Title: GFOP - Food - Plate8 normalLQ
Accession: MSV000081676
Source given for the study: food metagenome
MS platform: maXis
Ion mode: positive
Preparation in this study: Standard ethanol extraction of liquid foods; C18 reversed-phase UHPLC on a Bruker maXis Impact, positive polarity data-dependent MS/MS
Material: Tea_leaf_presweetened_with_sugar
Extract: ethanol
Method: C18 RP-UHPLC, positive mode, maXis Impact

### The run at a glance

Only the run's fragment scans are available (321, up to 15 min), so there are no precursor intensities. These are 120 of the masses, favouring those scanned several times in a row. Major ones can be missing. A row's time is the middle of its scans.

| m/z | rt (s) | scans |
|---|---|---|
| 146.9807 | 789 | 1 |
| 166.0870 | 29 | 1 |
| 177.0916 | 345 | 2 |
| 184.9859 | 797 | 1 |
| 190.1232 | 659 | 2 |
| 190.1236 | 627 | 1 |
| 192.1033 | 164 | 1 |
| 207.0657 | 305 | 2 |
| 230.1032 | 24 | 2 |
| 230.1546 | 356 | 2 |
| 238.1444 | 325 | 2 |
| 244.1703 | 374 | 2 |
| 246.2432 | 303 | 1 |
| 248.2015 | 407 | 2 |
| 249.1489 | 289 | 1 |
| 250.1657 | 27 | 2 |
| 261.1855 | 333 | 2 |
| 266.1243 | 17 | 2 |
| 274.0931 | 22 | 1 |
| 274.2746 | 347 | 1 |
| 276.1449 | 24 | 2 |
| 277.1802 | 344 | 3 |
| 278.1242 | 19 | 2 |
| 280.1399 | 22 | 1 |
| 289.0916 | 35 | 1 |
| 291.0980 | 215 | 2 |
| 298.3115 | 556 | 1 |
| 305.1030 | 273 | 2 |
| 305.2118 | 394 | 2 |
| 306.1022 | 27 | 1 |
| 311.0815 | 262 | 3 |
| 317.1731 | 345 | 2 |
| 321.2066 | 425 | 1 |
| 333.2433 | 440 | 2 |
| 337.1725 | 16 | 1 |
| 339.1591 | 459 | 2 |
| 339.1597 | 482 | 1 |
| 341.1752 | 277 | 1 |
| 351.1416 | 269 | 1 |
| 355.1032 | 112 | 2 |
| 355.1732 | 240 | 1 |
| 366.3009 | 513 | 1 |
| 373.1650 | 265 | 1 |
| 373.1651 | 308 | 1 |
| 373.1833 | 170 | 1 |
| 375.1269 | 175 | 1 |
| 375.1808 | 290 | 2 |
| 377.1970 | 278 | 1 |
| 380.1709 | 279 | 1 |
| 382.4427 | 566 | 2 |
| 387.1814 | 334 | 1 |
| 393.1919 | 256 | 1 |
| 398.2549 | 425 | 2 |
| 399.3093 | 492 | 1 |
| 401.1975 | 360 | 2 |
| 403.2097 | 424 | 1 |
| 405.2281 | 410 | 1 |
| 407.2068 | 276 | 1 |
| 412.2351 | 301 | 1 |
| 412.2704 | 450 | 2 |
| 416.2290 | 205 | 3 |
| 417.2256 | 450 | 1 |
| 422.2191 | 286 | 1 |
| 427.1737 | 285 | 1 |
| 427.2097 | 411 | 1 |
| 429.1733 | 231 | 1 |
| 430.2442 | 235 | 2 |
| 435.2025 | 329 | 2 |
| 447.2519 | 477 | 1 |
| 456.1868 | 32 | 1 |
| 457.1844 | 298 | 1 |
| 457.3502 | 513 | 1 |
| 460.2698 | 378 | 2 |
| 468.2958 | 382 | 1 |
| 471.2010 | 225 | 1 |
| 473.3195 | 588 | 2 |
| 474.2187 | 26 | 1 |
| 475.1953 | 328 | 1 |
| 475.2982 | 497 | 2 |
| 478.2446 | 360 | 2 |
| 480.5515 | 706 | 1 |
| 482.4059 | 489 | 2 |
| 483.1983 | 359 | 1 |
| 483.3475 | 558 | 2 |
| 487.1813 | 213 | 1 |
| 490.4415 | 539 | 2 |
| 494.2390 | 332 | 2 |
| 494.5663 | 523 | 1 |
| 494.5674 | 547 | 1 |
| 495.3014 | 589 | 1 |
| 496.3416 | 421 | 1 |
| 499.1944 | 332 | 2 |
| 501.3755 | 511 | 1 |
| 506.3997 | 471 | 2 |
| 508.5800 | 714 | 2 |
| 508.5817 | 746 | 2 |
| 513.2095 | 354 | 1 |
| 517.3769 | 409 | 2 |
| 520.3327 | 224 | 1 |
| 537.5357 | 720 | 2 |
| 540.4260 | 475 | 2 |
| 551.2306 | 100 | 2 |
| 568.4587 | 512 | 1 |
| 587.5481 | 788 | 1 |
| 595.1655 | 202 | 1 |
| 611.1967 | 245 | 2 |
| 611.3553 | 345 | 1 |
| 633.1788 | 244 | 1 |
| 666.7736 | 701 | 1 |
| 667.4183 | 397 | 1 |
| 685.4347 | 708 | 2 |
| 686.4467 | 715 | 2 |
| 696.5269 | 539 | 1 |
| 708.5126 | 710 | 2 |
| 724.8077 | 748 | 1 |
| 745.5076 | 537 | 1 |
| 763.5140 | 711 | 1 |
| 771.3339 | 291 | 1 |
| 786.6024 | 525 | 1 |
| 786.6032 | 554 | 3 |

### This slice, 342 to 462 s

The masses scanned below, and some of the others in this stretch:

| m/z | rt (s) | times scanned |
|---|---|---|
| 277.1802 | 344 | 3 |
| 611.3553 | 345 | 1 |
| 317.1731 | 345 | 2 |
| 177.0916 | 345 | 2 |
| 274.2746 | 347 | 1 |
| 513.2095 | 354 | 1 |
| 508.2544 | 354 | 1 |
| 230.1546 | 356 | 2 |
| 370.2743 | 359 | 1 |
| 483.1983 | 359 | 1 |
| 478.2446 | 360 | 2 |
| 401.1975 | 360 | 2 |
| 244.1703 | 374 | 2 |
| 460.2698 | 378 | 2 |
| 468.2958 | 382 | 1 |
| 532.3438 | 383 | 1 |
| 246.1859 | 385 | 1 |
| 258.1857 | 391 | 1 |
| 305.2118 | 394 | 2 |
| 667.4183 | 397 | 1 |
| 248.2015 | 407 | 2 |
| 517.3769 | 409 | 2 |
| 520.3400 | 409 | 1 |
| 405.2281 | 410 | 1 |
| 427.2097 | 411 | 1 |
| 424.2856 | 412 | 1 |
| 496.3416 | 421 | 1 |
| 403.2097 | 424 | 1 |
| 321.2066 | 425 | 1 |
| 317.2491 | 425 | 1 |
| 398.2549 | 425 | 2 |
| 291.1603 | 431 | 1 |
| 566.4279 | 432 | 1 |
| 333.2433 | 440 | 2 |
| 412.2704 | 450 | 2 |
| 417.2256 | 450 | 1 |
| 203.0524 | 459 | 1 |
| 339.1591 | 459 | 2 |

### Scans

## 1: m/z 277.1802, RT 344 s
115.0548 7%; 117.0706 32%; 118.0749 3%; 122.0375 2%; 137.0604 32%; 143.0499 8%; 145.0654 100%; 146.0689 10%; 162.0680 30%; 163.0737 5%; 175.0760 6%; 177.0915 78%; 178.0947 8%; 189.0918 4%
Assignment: Assigned ions: 177.0915 C11H13O2+, 145.0654 C10H9O+. Putatively 6-Gingerol (C17H26O4, [M+H-H2O]+): CCCCCC(O)CC(=O)CCc1ccc(O)c(OC)c1. (Phenols)

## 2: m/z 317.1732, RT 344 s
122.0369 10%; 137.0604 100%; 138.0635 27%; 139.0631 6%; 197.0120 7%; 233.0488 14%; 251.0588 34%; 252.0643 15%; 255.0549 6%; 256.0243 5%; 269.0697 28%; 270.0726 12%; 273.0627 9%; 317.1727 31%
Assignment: Likely calcium adduct ion: CaC11H30N2O4Na+.

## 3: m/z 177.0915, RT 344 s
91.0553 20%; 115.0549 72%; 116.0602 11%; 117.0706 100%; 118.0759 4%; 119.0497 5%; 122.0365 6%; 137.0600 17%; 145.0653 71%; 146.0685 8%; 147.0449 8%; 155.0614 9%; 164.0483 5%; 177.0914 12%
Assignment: The ion is C11H13O2+.
Candidates for C11H12O2 [M+H]+, with the chance of each:
4-buta-1,3-dienyl-2-methoxyphenol, C=CC=Cc1ccc(O)c(OC)c1 0.11
not listed 0.89

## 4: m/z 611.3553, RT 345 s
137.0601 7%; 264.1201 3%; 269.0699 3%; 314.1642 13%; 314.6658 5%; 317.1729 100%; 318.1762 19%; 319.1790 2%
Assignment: Elutes with scan 1, and the two masses fit one molecule, C17H26O4, as [M+H-H2O]+ there and [2M+Na]+ here. The ion is then C34H52NaO8+.

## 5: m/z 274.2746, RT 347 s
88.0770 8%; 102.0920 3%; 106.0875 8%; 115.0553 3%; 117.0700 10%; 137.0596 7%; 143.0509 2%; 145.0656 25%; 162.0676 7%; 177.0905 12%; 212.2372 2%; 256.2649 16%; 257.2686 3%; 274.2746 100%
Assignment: Losses from the precursor: H2O to 256.2649. The ion is C16H36NO2+.

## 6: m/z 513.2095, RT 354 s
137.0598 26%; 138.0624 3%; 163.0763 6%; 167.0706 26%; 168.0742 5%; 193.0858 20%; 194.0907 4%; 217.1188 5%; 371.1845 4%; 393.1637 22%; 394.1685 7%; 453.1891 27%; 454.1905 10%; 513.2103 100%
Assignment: Losses from the precursor: C2H4O2 to 453.1891. Fragments: 453.1891 C24H30NaO7+, 193.0858 C11H13O3+, 167.0706 C9H11O3+, 137.0598 C8H9O2+. [M+Na]+ of C26H34O9; best candidate, uncertain: COc1cc(CCC(CC(CCc2cc(OC)c(O)c(OC)c2)OC(C)=O)OC(C)=O)ccc1O. Class: Diarylheptanoids.
Candidates for C26H34O9 [M+Na]+, with the chance of each:
COc1cc(CCC(CC(CCc2cc(OC)c(O)c(OC)c2)OC(C)=O)OC(C)=O)ccc1O 0.66
not listed 0.34

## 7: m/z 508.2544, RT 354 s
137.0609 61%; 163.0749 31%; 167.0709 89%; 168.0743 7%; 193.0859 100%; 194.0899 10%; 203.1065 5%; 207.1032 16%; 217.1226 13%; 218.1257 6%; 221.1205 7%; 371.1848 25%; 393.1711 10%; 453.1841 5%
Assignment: Comes out with scan 6, and together they fit one molecule, C26H34O9, as [M+Na]+ there and [M+NH4]+ here. [M+NH4]+ of C26H34O9; best candidate, uncertain: COc1cc(CCC(CC(CCc2cc(OC)c(O)c(OC)c2)OC(C)=O)OC(C)=O)ccc1O. Class: Diarylheptanoids.
Candidates for C26H34O9 [M+NH4]+, with the chance of each:
COc1cc(CCC(CC(CCc2cc(OC)c(O)c(OC)c2)OC(C)=O)OC(C)=O)ccc1O 0.55
not listed 0.45

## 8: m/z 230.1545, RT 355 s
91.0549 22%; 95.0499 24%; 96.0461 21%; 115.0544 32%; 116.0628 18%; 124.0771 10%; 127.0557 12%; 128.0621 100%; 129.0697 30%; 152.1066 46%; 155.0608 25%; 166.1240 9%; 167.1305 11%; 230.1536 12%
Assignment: Losses from the precursor: C6H6 to 152.1066. Likely the lipid FA 11:6 amide of isobutylamine (C15H19NO, [M+H]+).

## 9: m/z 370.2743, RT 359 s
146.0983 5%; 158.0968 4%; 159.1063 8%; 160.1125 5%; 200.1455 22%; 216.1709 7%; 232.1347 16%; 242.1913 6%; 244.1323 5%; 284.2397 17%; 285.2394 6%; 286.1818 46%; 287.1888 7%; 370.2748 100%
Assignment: Fragment formulas: 286.1818 C18H24NO2+, 284.2397 C20H30N+, 200.1455 C14H18N+. The ion is C24H36NO2+.

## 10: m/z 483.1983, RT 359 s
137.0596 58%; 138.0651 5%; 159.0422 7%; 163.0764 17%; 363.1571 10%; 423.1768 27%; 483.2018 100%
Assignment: Losses from the precursor: C2H4O2 to 423.1768. [M+Na]+ of C25H32O8; best candidate, uncertain: Diacetoxy-1,7-bis-(4-hydroxy-3-methoxy-phenyl)heptane, COc1cc(CCC(CC(CCc2ccc(O)c(OC)c2)OC(C)=O)OC(C)=O)ccc1O. Class: Diarylheptanoids.
Candidates for C25H32O8 [M+Na]+, with the chance of each:
Diacetoxy-1,7-bis-(4-hydroxy-3-methoxy-phenyl)heptane, COc1cc(CCC(CC(CCc2ccc(O)c(OC)c2)OC(C)=O)OC(C)=O)ccc1O 0.68
not listed 0.32

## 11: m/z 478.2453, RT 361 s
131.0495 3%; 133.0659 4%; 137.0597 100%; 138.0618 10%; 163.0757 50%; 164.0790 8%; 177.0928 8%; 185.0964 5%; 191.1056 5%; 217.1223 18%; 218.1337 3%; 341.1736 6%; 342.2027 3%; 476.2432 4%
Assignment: Comes out with scan 10, and together they fit one molecule, C25H32O8, as [M+Na]+ there and [M+NH4]+ here. Fragments: 163.0757 C10H11O2+, 137.0597 C8H9O2+. [M+NH4]+ of C25H32O8; best candidate, uncertain: Diacetoxy-1,7-bis-(4-hydroxy-3-methoxy-phenyl)heptane, COc1cc(CCC(CC(CCc2ccc(O)c(OC)c2)OC(C)=O)OC(C)=O)ccc1O. Class: Diarylheptanoids.
Candidates for C25H32O8 [M+NH4]+, with the chance of each:
Diacetoxy-1,7-bis-(4-hydroxy-3-methoxy-phenyl)heptane, COc1cc(CCC(CC(CCc2ccc(O)c(OC)c2)OC(C)=O)OC(C)=O)ccc1O 0.59
not listed 0.41

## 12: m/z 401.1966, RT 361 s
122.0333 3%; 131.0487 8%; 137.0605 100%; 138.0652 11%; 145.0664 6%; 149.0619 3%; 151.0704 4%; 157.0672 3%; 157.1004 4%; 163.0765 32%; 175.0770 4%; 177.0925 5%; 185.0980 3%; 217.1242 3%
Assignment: Fragments: 177.0925 C11H13O2+, 163.0765 C10H11O2+, 145.0664 C10H9O+, 137.0605 C8H9O2+, 131.0487 C9H7O+. The ion is C23H29O6+. Class: Diarylheptanoids.
Candidates for C23H30O7 [M+H-H2O]+, with the chance of each:
COc1cc(CCC(O)CC(CCc2ccc(O)c(OC)c2)OC(C)=O)ccc1O 0.15
not listed 0.85

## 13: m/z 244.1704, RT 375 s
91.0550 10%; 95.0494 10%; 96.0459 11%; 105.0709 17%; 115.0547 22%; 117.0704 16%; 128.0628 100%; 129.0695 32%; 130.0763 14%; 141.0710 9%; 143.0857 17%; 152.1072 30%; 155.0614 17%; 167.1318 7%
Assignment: Assigned product ions: 152.1072 C9H14NO+, 143.0857 C11H11+, 129.0695 C10H9+, 115.0547 C9H7+. A weak lead: FA 12:6 amide of isobutylamine, C16H21NO, [M+H]+.

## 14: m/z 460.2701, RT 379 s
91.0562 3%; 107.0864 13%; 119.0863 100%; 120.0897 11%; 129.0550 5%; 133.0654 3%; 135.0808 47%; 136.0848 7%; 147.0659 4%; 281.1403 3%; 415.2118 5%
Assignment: Fragments with one fitting formula: 119.0863 C9H11+, 107.0864 C8H11+. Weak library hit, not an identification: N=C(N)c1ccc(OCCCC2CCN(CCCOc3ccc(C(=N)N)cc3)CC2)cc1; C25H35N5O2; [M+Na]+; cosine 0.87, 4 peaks.

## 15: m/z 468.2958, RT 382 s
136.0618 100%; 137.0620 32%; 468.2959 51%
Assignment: Tentative composition C26H38N5O3+.

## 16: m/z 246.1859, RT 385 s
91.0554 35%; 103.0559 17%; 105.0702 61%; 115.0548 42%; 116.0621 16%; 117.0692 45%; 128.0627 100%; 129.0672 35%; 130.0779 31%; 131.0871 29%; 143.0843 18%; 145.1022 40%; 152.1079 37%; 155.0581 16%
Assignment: Likely the lipid FA 12:5 amide of isobutylamine (C16H23NO, [M+H]+).

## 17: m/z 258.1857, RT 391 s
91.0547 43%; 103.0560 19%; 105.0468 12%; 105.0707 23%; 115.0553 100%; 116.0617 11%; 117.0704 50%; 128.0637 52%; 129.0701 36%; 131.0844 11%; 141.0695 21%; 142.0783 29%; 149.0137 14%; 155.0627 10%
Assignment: The ion is C17H24NO+.

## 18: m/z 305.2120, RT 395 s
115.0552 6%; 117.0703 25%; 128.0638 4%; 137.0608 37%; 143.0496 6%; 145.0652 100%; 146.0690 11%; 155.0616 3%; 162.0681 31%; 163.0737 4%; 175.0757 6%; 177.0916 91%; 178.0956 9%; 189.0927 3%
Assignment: Peaks explained: 177.0916 C11H13O2+, 145.0652 C10H9O+, 137.0608 C8H9O2+. [M+H-H2O]+ of C19H30O4, probably 8-Gingerol, CCCCCCCC(O)CC(=O)CCc1ccc(O)c(OC)c1. Class: Phenols.
Candidates for C19H30O4 [M+H-H2O]+, with the chance of each:
8-Gingerol, CCCCCCCC(O)CC(=O)CCc1ccc(O)c(OC)c1 0.73
not listed 0.27

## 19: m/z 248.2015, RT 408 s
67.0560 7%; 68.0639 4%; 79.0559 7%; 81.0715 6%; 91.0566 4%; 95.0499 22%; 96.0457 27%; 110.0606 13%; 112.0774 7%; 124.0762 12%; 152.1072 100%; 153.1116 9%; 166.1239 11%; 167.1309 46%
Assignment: Likely the lipid FA 12:4 amide of isobutylamine (C16H25NO, [M+H]+).

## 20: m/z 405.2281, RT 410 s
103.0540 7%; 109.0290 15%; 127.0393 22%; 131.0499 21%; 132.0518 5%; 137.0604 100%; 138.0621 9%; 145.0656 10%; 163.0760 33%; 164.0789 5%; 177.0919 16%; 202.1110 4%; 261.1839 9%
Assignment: C23H33O6+; most likely C23H32O6 as [M+H]+. No structure assigned.

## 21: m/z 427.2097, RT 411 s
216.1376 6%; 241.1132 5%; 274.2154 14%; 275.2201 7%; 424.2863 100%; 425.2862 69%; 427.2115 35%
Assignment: Comes out with scan 20, and the two masses fit one molecule, C23H32O6, as [M+H]+ there and [M+Na]+ here. So this ion is probably C23H32NaO6+.

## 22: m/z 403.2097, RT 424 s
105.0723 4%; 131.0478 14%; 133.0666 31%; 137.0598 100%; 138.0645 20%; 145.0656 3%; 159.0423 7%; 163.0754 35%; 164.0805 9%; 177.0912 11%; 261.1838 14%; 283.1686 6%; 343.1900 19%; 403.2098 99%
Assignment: Losses from the precursor: C2H4O2 to 343.1900. Assigned ions: 163.0754 C10H11O2+, 137.0598 C8H9O2+. [M+Na]+ of C21H32O6; probably Diacetoxy-6-gingerdiol, CCCCCC(CC(CCc1ccc(O)c(OC)c1)OC(C)=O)OC(C)=O or a near isomer. Class: Fatty Acyls.

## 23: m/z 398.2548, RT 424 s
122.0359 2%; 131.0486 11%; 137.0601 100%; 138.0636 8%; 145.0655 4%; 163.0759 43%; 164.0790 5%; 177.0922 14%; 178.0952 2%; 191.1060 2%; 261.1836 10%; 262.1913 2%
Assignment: Appears at about the same time as scan 22, and together they fit one molecule, C21H32O6, as [M+Na]+ there and [M+NH4]+ here. Tentatively Diacetoxy-6-gingerdiol, CCCCCC(CC(CCc1ccc(O)c(OC)c1)OC(C)=O)OC(C)=O or a related isomer (C21H32O6, [M+NH4]+). Class: Fatty Acyls.

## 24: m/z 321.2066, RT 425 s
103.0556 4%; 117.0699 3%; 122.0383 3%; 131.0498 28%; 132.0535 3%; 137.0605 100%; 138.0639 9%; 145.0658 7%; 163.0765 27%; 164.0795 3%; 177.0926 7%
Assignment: The ion is C19H29O4+.

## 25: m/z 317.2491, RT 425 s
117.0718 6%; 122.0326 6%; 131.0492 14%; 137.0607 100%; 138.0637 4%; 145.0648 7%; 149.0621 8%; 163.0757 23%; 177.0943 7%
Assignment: The ion is C21H33O2+.
Candidates, with the chance of each:
CCCCCCCCCC=CC(O)CCc1ccc(O)c(OC)c1 as [M+H-H2O]+ (in silico) 0.06
1-(4-hydroxy-3-methoxyphenyl)tetradecane-3,5-diol, CCCCCCCCCC(O)CC(O)CCc1ccc(O)c(OC)c1 as [M+H-2H2O]+ 0.05
not listed 0.89

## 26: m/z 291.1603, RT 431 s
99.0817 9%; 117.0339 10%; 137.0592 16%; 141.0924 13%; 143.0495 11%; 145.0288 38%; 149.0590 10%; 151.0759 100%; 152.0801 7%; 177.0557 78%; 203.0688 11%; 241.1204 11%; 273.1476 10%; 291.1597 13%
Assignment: [M+H]+ of C17H22O4; best candidate, uncertain: [6]-Dehydrogingerdione, CCCCCC(=O)CC(=O)C=Cc1ccc(O)c(OC)c1.
Candidates for C17H22O4 [M+H]+, with the chance of each:
[6]-Dehydrogingerdione, CCCCCC(=O)CC(=O)C=Cc1ccc(O)c(OC)c1 0.65
not listed 0.35

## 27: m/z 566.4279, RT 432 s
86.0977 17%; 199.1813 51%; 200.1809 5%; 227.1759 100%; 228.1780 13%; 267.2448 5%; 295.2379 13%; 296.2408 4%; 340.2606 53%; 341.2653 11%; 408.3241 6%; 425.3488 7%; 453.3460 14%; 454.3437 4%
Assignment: Assigned product ions: 340.2606 C18H34N3O3+, 227.1759 C12H23N2O2+. C30H56N5O5+; most likely C30H55N5O5 as [M+H]+. No structure assigned. Class: Carboxylic acids and derivatives.
Candidates for C30H55N5O5 [M+H]+, with the chance of each:
CC(C)CC1NC(=O)C(CC(C)C)NC(=O)C(CC(C)C)NC(=O)C(CC(C)C)NC(=O)C(CC(C)C)NC1=O 0.19
Viscumamide, CCC(C)C1NC(=O)C(CC(C)C)NC(=O)C(C(C)CC)NC(=O)C(CC(C)C)NC(=O)C(CC(C)C)NC1=O 0.13
Clavatustide C, CCC(C)C1NC(=O)C(CC(C)C)NC(=O)C(CC(C)C)NC(=O)C(CC(C)C)NC(=O)C(C(C)CC)NC1=O 0.07
Cyclo-(L-Ile-Leu-Leu-Leu-Leu), CCC(C)C1NC(=O)C(CC(C)C)NC(=O)C(CC(C)C)NC(=O)C(CC(C)C)NC(=O)C(CC(C)C)NC1=O 0.07
not listed 0.54

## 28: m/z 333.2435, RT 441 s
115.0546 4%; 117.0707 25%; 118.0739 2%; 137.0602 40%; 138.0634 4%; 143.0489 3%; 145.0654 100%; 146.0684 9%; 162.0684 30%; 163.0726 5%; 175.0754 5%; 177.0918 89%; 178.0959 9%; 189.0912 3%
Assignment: Level 2: 10-Gingerol | C21H34O4 | [M+H-H2O]+ | CCCCCCCCCC(O)CC(=O)CCc1ccc(O)c(OC)c1 Chain, branch and double-bond positions are not determined. Class: Phenols.

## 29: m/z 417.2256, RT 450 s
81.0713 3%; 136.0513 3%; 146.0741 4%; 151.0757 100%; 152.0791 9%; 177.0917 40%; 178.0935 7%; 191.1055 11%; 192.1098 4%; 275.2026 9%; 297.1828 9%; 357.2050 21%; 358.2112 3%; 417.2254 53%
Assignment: Losses from the precursor: C2H4O2 to 357.2050. [M+Na]+ of C22H34O6; probably CCCCCC(CC(CCc1ccc(OC)c(OC)c1)OC(C)=O)OC(C)=O or a near isomer. Class: Fatty Acyls.

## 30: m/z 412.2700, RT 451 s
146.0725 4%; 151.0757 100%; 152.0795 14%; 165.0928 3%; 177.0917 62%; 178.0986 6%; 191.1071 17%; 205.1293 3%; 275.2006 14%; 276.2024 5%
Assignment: Appears at about the same time as scan 29, and together they fit one molecule, C22H34O6, as [M+Na]+ there and [M+NH4]+ here. Fragment formulas: 177.0917 C11H13O2+, 151.0757 C9H11O2+. [M+NH4]+ of C22H34O6; probably CCCCCC(CC(CCc1ccc(OC)c(OC)c1)OC(C)=O)OC(C)=O or a near isomer. Class: Fatty Acyls.

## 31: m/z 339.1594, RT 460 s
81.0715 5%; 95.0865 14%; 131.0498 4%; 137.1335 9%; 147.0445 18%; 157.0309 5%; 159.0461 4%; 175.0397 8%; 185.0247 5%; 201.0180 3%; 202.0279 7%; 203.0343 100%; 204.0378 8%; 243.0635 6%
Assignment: [M+H]+ of C21H22O4; probably 8-geranyloxypsoralen, CC(C)=CCCC(C)=CCOc1c2occc2cc2ccc(=O)oc12 or a near isomer. Class: Coumarins and derivatives.
Candidates for C21H22O4 [M+H]+, with the chance of each:
8-geranyloxypsoralen, CC(C)=CCCC(C)=CCOc1c2occc2cc2ccc(=O)oc12 0.26
CC1=C(COc2c3occc3cc3ccc(=O)oc23)CC(C)(C)CC1 0.08
not listed 0.66

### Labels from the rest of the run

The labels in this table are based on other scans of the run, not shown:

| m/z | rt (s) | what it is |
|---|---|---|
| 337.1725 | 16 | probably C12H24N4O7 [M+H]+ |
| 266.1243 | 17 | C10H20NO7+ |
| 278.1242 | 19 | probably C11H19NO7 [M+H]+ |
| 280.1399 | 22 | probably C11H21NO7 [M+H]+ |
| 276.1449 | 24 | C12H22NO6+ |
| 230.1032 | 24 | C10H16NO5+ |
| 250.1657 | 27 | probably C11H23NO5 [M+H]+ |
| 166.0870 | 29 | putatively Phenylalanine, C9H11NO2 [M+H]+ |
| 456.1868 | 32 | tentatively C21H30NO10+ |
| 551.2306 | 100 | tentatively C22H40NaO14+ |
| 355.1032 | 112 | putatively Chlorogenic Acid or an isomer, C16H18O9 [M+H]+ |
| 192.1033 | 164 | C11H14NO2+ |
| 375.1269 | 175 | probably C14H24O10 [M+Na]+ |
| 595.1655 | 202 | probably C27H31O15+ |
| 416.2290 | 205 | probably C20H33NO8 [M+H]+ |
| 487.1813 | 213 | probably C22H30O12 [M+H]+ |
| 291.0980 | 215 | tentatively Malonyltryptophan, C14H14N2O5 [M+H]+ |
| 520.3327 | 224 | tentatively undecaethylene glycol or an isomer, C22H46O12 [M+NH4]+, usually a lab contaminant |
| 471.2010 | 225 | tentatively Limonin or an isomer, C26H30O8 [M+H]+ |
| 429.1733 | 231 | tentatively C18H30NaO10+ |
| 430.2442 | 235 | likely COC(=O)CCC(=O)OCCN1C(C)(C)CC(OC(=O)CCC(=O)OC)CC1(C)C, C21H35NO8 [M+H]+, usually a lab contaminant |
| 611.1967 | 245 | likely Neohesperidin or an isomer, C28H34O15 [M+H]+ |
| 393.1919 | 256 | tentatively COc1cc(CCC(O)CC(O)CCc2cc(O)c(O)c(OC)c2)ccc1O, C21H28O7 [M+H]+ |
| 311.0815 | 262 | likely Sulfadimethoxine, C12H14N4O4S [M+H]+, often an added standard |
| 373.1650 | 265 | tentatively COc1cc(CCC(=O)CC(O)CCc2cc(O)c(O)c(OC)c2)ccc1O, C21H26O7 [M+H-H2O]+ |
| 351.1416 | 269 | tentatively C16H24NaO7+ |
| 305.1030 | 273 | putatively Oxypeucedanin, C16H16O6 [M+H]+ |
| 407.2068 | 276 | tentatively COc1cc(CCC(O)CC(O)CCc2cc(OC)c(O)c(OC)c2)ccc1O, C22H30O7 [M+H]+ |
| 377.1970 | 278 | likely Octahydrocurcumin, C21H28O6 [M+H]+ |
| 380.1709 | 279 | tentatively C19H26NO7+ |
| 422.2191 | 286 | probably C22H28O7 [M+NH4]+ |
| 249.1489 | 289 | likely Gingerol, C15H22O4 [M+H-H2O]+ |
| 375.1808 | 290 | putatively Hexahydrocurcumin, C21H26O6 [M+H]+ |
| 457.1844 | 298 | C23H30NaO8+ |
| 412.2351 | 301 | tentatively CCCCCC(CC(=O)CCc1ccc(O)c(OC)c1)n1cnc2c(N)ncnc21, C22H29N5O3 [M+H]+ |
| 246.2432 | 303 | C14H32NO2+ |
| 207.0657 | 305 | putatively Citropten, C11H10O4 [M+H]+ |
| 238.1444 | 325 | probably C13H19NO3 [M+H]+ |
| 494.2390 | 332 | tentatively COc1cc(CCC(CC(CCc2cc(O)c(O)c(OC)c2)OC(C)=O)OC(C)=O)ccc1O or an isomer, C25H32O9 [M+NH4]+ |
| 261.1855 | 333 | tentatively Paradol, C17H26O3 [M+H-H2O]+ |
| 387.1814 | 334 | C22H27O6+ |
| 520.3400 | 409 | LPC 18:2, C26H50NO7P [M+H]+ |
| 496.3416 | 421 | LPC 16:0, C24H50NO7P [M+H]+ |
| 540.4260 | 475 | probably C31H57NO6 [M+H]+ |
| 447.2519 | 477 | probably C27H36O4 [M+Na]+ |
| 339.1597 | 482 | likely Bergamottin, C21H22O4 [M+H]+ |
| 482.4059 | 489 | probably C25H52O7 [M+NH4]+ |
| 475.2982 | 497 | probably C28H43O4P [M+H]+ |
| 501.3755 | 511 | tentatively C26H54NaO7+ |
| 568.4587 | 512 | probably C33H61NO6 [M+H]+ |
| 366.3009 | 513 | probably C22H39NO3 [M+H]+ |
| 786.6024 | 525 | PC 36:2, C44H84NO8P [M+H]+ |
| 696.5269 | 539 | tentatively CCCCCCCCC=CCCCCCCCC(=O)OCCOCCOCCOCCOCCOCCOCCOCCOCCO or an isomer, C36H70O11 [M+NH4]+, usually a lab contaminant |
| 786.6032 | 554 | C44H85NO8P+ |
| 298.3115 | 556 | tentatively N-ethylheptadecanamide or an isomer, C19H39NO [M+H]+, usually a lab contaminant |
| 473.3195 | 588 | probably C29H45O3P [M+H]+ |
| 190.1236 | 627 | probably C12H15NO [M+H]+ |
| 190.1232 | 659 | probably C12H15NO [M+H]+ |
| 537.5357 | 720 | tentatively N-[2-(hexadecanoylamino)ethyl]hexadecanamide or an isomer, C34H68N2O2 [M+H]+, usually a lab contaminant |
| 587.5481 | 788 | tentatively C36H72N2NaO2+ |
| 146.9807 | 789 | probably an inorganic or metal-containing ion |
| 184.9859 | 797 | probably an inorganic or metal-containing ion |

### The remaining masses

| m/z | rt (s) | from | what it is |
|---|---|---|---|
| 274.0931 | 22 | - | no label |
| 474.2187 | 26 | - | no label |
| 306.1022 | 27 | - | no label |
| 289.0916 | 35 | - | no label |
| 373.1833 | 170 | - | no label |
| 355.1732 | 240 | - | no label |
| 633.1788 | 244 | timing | probably [M+Na]+ of the molecule that gives 611.1967 (likely Neohesperidin or an isomer) |
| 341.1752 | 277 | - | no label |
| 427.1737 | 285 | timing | probably [M+Na]+ of the molecule that gives 422.2191 (C22H28O7) |
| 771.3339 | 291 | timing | probably [2M+Na]+ of the molecule that gives 375.1808 (putatively Hexahydrocurcumin) |
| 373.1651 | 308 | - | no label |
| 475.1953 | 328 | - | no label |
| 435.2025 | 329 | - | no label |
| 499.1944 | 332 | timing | probably [M+Na]+ of the molecule that gives 494.2390 (C25H32O9) |
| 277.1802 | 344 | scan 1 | putatively 6-Gingerol, C17H26O4 [M+H-H2O]+ |
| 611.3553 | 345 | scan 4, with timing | probably [2M+Na]+ of the molecule that gives 277.1802 (putatively 6-Gingerol) |
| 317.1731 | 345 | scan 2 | probably a calcium adduct ion |
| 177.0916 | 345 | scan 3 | C11H13O2+ |
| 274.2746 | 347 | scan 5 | probably C16H36NO2+ |
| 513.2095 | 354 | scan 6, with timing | probably [M+Na]+ of the molecule that gives 508.2544 (C26H34O9) |
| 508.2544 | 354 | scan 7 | tentatively COc1cc(CCC(CC(CCc2cc(OC)c(O)c(OC)c2)OC(C)=O)OC(C)=O)ccc1O, C26H34O9 [M+NH4]+ |
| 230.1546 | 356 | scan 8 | likely FA 11:6 amide of isobutylamine, C15H19NO [M+H]+ |
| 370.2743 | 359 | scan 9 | C24H36NO2+ |
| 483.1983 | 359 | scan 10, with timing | probably [M+Na]+ of the molecule that gives 478.2446 (C25H32O8) |
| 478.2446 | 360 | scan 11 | tentatively Diacetoxy-1,7-bis-(4-hydroxy-3-methoxy-phenyl)heptane, C25H32O8 [M+NH4]+ |
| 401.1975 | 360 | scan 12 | C23H29O6+ |
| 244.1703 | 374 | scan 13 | tentatively FA 12:6 amide of isobutylamine, C16H21NO [M+H]+ |
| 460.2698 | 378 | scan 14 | no label |
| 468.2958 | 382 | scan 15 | tentatively C26H38N5O3+ |
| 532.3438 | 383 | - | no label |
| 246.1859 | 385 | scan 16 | likely FA 12:5 amide of isobutylamine, C16H23NO [M+H]+ |
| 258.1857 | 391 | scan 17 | C17H24NO+ |
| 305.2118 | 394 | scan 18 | likely 8-Gingerol, C19H30O4 [M+H-H2O]+ |
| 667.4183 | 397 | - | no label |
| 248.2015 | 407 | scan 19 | likely FA 12:4 amide of isobutylamine, C16H25NO [M+H]+ |
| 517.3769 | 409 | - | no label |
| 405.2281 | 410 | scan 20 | probably C23H32O6 [M+H]+ |
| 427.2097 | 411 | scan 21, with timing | probably [M+Na]+ of the molecule that gives 405.2281 (C23H32O6) |
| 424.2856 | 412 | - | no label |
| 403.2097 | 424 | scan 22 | likely Diacetoxy-6-gingerdiol or an isomer, C21H32O6 [M+Na]+ |
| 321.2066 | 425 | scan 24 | C19H29O4+ |
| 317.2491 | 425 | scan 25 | C21H33O2+ |
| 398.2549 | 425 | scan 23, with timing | probably [M+NH4]+ of the molecule that gives 403.2097 (likely Diacetoxy-6-gingerdiol or an isomer) |
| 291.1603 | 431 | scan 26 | tentatively [6]-Dehydrogingerdione, C17H22O4 [M+H]+ |
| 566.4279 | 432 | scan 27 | probably C30H55N5O5 [M+H]+ |
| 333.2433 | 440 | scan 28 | putatively 10-Gingerol or an isomer, C21H34O4 [M+H-H2O]+ |
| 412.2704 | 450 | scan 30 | likely CCCCCC(CC(CCc1ccc(OC)c(OC)c1)OC(C)=O)OC(C)=O or an isomer, C22H34O6 [M+NH4]+ |
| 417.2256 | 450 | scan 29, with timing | probably [M+Na]+ of the molecule that gives 412.2704 (likely CCCCCC(CC(CCc1ccc(OC)c(OC)c1)OC(C)=O)OC(C)=O or an isomer) |
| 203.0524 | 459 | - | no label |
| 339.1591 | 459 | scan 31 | likely 8-geranyloxypsoralen or an isomer, C21H22O4 [M+H]+ |
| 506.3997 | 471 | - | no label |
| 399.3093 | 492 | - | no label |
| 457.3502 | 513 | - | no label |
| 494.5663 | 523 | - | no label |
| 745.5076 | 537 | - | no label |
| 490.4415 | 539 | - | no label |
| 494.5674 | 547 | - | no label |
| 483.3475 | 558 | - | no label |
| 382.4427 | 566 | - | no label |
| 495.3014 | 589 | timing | probably [M+Na]+ of the molecule that gives 473.3195 (C29H45O3P) |
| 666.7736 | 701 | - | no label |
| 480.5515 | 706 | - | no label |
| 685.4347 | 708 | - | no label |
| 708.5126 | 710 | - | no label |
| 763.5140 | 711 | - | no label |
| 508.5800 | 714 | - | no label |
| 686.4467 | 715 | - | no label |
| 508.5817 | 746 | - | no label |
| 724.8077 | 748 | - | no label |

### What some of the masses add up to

- At 245 s, 2 masses probably come from one molecule, likely Neohesperidin or an isomer (C28H34O15): 611.1967 [M+H]+ and 633.1788 [M+Na]+.
- At 286 s, 2 masses probably come from one molecule, C22H28O7: 422.2191 [M+NH4]+ and 427.1737 [M+Na]+.
- At 290 s, 2 masses probably come from one molecule, putatively Hexahydrocurcumin (C21H26O6): 375.1808 [M+H]+ and 771.3339 [2M+Na]+.
- At 332 s, 2 masses probably come from one molecule, tentatively COc1cc(CCC(CC(CCc2cc(O)c(O)c(OC)c2)OC(C)=O)OC(C)=O)ccc1O or an isomer (C25H32O9): 494.2390 [M+NH4]+ and 499.1944 [M+Na]+.
- At 344 s, 2 masses probably come from one molecule, putatively 6-Gingerol (C17H26O4): 277.1802 [M+H-H2O]+ and 611.3553 [2M+Na]+.
- At 354 s, 2 masses probably come from one molecule, tentatively COc1cc(CCC(CC(CCc2cc(OC)c(O)c(OC)c2)OC(C)=O)OC(C)=O)ccc1O (C26H34O9): 508.2544 [M+NH4]+ and 513.2095 [M+Na]+.
- At 360 s, 2 masses probably come from one molecule, tentatively Diacetoxy-1,7-bis-(4-hydroxy-3-methoxy-phenyl)heptane (C25H32O8): 478.2446 [M+NH4]+ and 483.1983 [M+Na]+.
- At 410 s, 2 masses probably come from one molecule, C23H32O6: 405.2281 [M+H]+ and 427.2097 [M+Na]+.
- At 424 s, 2 masses probably come from one molecule, likely Diacetoxy-6-gingerdiol or an isomer (C21H32O6): 403.2097 [M+Na]+ and 398.2549 [M+NH4]+.
- At 450 s, 2 masses probably come from one molecule, likely CCCCCC(CC(CCc1ccc(OC)c(OC)c1)OC(C)=O)OC(C)=O or an isomer (C22H34O6): 412.2704 [M+NH4]+ and 417.2256 [M+Na]+.
- At 588 s, 2 masses probably come from one molecule, C29H45O3P: 473.3195 [M+H]+ and 495.3014 [M+Na]+.